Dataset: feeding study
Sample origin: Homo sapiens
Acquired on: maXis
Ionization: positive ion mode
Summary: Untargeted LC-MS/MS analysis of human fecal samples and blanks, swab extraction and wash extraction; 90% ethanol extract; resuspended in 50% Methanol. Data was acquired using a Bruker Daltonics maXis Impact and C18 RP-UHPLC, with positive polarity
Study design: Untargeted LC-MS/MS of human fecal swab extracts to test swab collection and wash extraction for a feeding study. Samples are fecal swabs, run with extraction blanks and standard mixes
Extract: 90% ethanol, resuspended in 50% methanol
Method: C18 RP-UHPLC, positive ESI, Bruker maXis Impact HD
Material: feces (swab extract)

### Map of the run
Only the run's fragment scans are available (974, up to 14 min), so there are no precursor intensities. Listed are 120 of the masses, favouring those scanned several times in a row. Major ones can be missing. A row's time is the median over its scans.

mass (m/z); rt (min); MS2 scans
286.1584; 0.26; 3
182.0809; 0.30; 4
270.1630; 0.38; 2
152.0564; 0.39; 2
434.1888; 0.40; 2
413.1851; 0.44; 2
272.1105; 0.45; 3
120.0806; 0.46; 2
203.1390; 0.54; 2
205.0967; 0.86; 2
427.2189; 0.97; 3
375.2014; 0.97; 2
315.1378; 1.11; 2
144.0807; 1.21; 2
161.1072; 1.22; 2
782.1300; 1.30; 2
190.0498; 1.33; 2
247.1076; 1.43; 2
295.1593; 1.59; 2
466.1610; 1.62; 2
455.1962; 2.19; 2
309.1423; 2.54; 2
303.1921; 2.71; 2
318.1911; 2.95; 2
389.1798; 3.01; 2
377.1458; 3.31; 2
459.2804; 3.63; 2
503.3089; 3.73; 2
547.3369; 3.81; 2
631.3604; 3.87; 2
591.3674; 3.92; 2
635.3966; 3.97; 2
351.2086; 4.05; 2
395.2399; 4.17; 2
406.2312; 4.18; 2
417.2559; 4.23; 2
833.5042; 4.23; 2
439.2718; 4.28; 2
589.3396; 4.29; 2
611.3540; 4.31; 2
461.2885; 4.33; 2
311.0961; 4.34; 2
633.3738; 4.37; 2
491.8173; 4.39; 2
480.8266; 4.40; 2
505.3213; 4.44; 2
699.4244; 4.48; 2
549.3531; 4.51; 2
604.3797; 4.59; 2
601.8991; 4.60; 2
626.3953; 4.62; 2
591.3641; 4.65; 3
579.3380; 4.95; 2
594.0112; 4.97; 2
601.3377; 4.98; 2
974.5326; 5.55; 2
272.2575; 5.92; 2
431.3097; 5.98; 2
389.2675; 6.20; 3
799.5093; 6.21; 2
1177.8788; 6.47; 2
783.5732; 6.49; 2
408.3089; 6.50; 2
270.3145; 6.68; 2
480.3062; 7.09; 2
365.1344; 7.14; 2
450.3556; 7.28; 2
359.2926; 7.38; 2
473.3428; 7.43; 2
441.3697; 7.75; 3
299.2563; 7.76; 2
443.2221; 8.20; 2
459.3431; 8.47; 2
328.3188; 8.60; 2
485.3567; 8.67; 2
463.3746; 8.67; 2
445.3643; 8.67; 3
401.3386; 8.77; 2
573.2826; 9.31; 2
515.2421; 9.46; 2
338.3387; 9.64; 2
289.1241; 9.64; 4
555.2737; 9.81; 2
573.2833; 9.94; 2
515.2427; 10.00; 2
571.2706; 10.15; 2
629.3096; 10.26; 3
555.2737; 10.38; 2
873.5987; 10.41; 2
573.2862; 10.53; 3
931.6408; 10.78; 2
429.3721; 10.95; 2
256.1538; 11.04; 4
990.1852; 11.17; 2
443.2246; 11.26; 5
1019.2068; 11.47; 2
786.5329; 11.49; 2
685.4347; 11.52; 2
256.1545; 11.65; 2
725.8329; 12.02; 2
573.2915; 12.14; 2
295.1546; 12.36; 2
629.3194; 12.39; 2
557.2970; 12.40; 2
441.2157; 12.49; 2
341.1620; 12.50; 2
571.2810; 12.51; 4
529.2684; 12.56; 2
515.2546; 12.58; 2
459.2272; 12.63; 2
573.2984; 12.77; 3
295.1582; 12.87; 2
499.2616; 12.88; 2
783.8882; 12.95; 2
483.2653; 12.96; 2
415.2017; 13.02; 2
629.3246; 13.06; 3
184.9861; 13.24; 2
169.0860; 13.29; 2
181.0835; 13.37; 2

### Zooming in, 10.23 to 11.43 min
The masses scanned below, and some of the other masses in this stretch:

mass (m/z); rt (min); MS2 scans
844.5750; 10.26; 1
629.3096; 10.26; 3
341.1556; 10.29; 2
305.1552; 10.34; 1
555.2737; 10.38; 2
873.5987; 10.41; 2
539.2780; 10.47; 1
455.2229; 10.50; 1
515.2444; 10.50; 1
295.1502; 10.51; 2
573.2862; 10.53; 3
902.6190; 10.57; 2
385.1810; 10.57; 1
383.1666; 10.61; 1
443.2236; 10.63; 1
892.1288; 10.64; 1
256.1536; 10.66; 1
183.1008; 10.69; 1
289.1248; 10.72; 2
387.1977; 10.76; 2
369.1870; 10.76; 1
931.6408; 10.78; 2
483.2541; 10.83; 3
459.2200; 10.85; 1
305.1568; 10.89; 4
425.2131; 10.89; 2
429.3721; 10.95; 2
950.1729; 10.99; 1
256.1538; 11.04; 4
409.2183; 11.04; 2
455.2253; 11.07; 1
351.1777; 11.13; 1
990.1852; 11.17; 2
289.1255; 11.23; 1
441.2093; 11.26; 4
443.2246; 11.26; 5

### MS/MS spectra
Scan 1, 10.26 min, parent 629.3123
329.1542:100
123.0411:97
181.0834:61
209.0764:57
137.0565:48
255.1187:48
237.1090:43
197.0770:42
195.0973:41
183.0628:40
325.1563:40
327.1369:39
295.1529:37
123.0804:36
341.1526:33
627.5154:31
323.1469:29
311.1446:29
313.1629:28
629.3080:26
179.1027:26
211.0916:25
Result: Tentative formulas, best first: C29H50NaO13+, score 0.09.

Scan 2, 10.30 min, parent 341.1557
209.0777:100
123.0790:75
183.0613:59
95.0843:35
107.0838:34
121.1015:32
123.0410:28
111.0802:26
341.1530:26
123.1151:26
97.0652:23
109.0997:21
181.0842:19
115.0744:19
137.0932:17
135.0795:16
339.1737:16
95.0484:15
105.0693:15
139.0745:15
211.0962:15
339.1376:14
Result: Ion formula probably C17H25O7+. A better scan would help confirm this. (p = 0.66).
Fragment ions: m/z 211.0962 C11H15O4+; m/z 181.0842 C10H13O3+; m/z 139.0745 C8H11O2+; m/z 135.0795 C9H11O+; m/z 123.1151 C9H15+; m/z 123.0790 C8H11O+; m/z 121.1015 C9H13+; m/z 115.0744 C6H11O2+; m/z 111.0802 C7H11O+; m/z 109.0997 C8H13+; m/z 107.0838 C8H11+; m/z 105.0693 C8H9+; m/z 97.0652 C6H9O+; m/z 95.0843 C7H11+; m/z 95.0484 C6H7O+

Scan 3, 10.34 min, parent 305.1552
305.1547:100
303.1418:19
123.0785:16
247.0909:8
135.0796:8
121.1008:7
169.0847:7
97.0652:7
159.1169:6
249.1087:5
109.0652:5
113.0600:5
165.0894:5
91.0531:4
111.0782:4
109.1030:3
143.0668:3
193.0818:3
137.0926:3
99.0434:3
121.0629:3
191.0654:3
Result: Low-mass fragments fit 159.1169 C12H15+, 121.1008 C9H13+.

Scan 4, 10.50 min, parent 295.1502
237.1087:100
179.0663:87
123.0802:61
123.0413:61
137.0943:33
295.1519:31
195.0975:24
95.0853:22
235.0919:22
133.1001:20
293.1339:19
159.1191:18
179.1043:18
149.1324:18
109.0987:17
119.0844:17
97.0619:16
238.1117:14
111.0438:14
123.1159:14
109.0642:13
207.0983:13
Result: Ion formula probably C14H24NaO5+. A better scan would help confirm this. (p = 0.59).
Fragment ions: m/z 295.1519 C14H24NaO5+ precursor; m/z 235.0919 C11H16NaO4+; m/z 207.0983 C10H16NaO3+; m/z 195.0975 C9H16NaO3+; m/z 179.0663 C8H12NaO3+; m/z 149.1324 C11H17+; m/z 133.1001 C10H13+; m/z 123.1159 C9H15+; m/z 123.0802 C8H11O+; m/z 123.0413 C5H8NaO2+; m/z 119.0844 C9H11+; m/z 111.0438 C6H7O2+; m/z 109.0642 C7H9O+; m/z 97.0619 C4H10NaO+; m/z 95.0853 C7H11+

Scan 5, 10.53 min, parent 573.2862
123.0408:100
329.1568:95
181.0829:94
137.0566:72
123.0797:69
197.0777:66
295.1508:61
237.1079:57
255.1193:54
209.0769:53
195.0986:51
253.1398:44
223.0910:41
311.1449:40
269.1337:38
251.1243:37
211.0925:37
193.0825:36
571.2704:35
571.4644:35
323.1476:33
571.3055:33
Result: Tentative formulas, best first: C26H46NaO12+, score 0.10.

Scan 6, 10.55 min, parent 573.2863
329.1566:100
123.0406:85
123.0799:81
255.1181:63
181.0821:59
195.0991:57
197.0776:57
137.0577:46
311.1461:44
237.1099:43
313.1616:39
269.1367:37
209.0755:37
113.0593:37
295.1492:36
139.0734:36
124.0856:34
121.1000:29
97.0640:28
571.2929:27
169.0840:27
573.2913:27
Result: Tentative formulas, best first: C26H46NaO12+, score 0.12.

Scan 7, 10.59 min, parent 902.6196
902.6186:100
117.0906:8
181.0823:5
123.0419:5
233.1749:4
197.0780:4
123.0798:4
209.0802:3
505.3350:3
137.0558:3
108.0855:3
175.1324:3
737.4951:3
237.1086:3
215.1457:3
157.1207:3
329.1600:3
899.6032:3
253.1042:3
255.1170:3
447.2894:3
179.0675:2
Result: Unknown.

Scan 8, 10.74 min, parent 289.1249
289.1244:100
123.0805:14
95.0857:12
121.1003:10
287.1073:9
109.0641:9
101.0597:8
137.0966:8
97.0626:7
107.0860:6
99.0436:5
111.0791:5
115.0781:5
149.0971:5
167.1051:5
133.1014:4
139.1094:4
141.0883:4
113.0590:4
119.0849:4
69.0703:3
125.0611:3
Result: Tentative formulas, best first: C11H22NaO7+, score 0.24. Losses from the precursor: C6H12O6 to 109.0641. Low-mass fragments fit 137.0966 C9H13O+, 133.1014 C10H13+, 107.0860 C8H11+, 95.0857 C7H11+, 69.0703 C5H9+.

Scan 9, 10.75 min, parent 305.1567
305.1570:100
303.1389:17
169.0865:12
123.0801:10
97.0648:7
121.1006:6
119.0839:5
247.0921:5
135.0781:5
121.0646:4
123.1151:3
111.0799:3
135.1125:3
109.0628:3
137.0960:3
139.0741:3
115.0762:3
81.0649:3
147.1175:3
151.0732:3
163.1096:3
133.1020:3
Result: Low-mass fragments fit 115.0762 C6H11O2+.

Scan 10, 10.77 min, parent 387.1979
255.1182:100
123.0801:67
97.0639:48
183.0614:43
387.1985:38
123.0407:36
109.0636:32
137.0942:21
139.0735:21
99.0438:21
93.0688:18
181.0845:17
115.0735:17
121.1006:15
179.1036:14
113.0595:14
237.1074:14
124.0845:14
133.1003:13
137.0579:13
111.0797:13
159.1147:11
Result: Ion formula probably C17H32NaO8+. This ion alone may not settle the call. (p = 0.68).
Fragment ions: m/z 387.1985 C17H32NaO8+ precursor; m/z 255.1182 C11H20NaO5+; m/z 237.1074 C11H18NaO4+; m/z 183.0614 C7H12NaO4+; m/z 181.0845 C10H13O3+; m/z 179.1036 C9H16NaO2+; m/z 133.1003 C10H13+; m/z 123.0801 C8H11O+; m/z 123.0407 C5H8NaO2+; m/z 121.1006 C9H13+; m/z 115.0735 C6H11O2+; m/z 113.0595 C6H9O2+; m/z 111.0797 C7H11O+; m/z 109.0636 C7H9O+; m/z 99.0438 C5H7O2+; m/z 97.0639 C6H9O+; m/z 93.0688 C7H9+

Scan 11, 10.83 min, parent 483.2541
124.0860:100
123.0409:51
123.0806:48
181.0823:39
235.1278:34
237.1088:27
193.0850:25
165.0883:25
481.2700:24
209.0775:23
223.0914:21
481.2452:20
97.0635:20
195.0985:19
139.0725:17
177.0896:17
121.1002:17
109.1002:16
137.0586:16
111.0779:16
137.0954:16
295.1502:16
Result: Tentative formulas, best first: C23H40NaO9+, score 0.13.

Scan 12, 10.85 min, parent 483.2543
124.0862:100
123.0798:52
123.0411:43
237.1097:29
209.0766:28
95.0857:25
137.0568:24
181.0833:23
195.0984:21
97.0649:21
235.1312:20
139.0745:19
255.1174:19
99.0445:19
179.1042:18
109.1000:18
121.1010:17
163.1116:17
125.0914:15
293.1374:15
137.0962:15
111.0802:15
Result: Low-mass fragments fit 121.1010 C9H13+, 95.0857 C7H11+.

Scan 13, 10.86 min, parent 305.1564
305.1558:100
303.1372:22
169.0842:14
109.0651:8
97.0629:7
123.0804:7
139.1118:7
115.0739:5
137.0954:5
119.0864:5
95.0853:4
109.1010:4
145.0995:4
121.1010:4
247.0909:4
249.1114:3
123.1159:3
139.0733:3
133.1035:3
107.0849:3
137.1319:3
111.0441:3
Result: Tentative formulas, best first: C12H26NaO7+, score 0.20. Low-mass fragments fit 137.1319 C10H17+, 121.1010 C9H13+, 109.1010 C8H13+, 95.0853 C7H11+.

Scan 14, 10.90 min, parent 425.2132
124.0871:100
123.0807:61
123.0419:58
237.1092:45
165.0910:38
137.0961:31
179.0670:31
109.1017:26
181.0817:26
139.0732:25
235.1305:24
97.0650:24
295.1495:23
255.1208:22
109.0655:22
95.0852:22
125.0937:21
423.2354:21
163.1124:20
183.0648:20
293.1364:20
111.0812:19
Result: Ion formula probably C20H34NaO8+. This spectrum alone may not be enough to confirm it. (p = 0.66).
Fragment ions: m/z 295.1495 C14H24NaO5+; m/z 293.1364 C14H22NaO5+; m/z 183.0648 C9H11O4+; m/z 181.0817 C8H14NaO3+; m/z 179.0670 C8H12NaO3+; m/z 165.0910 C10H13O2+; m/z 163.1124 C11H15O+; m/z 137.0961 C9H13O+; m/z 125.0937 C6H14NaO+; m/z 123.0807 C8H11O+; m/z 111.0812 C7H11O+; m/z 109.1017 C8H13+; m/z 109.0655 C7H9O+; m/z 97.0650 C6H9O+; m/z 95.0852 C7H11+

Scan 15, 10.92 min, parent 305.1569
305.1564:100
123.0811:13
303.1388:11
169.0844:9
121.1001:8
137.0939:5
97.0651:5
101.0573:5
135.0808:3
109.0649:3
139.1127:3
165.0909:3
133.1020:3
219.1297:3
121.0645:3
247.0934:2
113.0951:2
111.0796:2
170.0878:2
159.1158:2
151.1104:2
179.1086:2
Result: Low-mass fragments fit 123.0811 C8H11O+.

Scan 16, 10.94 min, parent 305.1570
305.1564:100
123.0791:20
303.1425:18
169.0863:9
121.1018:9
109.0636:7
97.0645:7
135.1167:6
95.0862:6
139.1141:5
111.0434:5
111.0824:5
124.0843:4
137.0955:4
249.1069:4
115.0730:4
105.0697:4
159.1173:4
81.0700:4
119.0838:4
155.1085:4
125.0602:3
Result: Tentative formulas, best first: C14H25O7+, score 0.45. Low-mass fragments fit 135.1167 C10H15+, 125.0602 C7H9O2+, 121.1018 C9H13+, 105.0697 C8H9+, 95.0862 C7H11+, 81.0700 C6H9+.

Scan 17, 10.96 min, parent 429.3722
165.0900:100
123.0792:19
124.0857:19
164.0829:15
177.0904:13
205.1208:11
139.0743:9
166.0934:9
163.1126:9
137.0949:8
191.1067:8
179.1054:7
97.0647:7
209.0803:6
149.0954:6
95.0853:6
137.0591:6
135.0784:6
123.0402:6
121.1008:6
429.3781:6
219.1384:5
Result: Ion formula probably C29H49O2+. (p = 0.60).
Fragment ions: m/z 219.1384 C14H19O2+; m/z 205.1208 C13H17O2+; m/z 191.1067 C12H15O2+; m/z 179.1054 C11H15O2+; m/z 177.0904 C11H13O2+; m/z 165.0900 C10H13O2+; m/z 149.0954 C10H13O+; m/z 139.0743 C8H11O2+; m/z 137.0949 C9H13O+; m/z 137.0591 C8H9O2+; m/z 135.0784 C9H11O+; m/z 123.0792 C8H11O+; m/z 121.1008 C9H13+; m/z 97.0647 C6H9O+; m/z 95.0853 C7H11+

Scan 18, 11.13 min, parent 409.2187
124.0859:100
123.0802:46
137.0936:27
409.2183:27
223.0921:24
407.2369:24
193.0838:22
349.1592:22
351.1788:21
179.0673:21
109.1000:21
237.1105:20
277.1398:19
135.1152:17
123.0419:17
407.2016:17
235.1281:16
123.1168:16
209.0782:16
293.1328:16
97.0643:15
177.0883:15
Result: Ion formula probably C20H34NaO7+. This spectrum alone may not be enough to confirm it. (p = 0.54).
Fragment ions: m/z 409.2183 C20H34NaO7+ precursor; m/z 349.1592 C17H26NaO6+; m/z 293.1328 C14H22NaO5+; m/z 277.1398 C14H22NaO4+; m/z 235.1281 C12H20NaO3+; m/z 223.0921 C10H16NaO4+; m/z 179.0673 C8H12NaO3+; m/z 177.0883 C9H14NaO2+; m/z 137.0936 C7H14NaO+; m/z 123.1168 C9H15+; m/z 123.0802 C8H11O+; m/z 109.1000 C8H13+; m/z 97.0643 C6H9O+

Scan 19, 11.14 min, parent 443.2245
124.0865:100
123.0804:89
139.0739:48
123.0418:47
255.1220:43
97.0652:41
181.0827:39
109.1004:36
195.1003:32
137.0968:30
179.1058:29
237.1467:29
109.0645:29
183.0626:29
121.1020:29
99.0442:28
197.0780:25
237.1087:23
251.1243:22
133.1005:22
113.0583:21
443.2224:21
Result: Tentative formulas, best first: C20H36NaO9+, score 0.13. Low-mass fragments fit 137.0968 C9H13O+, 121.1020 C9H13+.

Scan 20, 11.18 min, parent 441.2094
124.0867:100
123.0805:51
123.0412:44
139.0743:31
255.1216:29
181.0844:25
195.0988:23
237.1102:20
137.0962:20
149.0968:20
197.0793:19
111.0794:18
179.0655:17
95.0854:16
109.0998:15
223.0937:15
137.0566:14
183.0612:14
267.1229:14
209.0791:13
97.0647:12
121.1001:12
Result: Tentative formulas, best first: C20H34NaO9+, score 0.09. Low-mass fragments fit 95.0854 C7H11+.

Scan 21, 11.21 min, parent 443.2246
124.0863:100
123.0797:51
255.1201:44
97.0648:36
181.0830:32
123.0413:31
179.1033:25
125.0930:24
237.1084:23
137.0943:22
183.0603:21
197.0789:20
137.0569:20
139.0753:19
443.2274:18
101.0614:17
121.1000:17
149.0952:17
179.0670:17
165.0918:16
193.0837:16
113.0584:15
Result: Ion formula probably C22H35O9+. This spectrum alone may not be enough to confirm it. (p = 0.57).
Fragment ions: m/z 443.2274 C22H35O9+ precursor; m/z 255.1201 C13H19O5+; m/z 197.0789 C10H13O4+; m/z 193.0837 C11H13O3+; m/z 165.0918 C10H13O2+; m/z 149.0952 C10H13O+; m/z 139.0753 C8H11O2+; m/z 137.0943 C9H13O+; m/z 123.0797 C8H11O+; m/z 121.1000 C9H13+; m/z 113.0584 C6H9O2+; m/z 97.0648 C6H9O+

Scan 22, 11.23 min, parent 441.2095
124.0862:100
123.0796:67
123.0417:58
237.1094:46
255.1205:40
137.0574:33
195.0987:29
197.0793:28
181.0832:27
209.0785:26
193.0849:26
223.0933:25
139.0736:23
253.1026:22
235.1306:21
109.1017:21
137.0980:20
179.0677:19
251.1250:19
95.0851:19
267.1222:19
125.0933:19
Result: Low-mass fragments fit 109.1017 C8H13+.

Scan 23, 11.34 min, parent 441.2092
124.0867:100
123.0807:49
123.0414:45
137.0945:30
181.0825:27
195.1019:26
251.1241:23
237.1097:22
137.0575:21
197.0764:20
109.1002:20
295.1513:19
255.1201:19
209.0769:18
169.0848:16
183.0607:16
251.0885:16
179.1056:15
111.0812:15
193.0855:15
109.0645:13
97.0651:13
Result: Tentative formulas, best first: C20H34NaO9+, score 0.10. Losses from the precursor: C6H10O4 to 295.1513. Low-mass fragments fit 111.0812 C7H11O+.

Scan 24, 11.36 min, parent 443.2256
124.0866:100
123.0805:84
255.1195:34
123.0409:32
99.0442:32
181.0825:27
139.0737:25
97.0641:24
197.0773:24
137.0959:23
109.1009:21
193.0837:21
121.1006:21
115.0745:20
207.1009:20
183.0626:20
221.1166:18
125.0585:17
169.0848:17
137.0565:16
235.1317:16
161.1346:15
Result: Tentative formulas, best first: C23H31N4O5+, score 0.08. Low-mass fragments fit 121.1006 C9H13+, 109.1009 C8H13+.

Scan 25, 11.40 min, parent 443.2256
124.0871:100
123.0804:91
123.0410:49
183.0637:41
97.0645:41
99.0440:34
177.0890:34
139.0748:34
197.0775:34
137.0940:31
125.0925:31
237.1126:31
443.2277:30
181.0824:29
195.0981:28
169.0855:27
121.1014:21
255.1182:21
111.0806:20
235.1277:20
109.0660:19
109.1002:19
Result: Low-mass fragments fit 121.1014 C9H13+.

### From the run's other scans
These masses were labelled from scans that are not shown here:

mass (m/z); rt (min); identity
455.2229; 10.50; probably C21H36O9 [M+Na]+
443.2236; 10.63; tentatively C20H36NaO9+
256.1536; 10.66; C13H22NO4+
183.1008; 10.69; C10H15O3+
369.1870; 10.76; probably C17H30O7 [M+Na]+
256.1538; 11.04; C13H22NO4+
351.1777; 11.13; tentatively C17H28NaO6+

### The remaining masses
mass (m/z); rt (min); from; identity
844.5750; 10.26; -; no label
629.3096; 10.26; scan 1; no label
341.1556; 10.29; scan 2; tentatively C17H25O7+
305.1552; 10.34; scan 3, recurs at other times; no label (perhaps background, or a peak's tail)
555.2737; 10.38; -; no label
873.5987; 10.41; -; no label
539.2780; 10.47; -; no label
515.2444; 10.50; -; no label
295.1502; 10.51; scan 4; tentatively C14H24NaO5+
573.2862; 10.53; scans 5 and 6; no label
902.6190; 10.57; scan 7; no label
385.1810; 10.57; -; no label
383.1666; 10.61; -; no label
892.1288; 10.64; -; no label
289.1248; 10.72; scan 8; no label
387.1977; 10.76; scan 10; tentatively C17H32NaO8+
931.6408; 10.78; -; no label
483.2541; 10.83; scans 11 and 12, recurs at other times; no label (perhaps background, or a peak's tail)
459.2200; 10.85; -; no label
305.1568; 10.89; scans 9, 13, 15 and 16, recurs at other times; no label (perhaps background, or a peak's tail)
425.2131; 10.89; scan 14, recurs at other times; tentatively C20H34NaO8+ (perhaps background, or a peak's tail)
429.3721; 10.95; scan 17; tentatively C29H49O2+
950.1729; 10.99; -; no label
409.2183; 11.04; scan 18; tentatively C20H34NaO7+
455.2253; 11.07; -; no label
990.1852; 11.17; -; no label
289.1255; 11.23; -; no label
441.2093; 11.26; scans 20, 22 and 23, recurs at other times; no label (perhaps background, or a peak's tail)
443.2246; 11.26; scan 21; tentatively C22H35O9+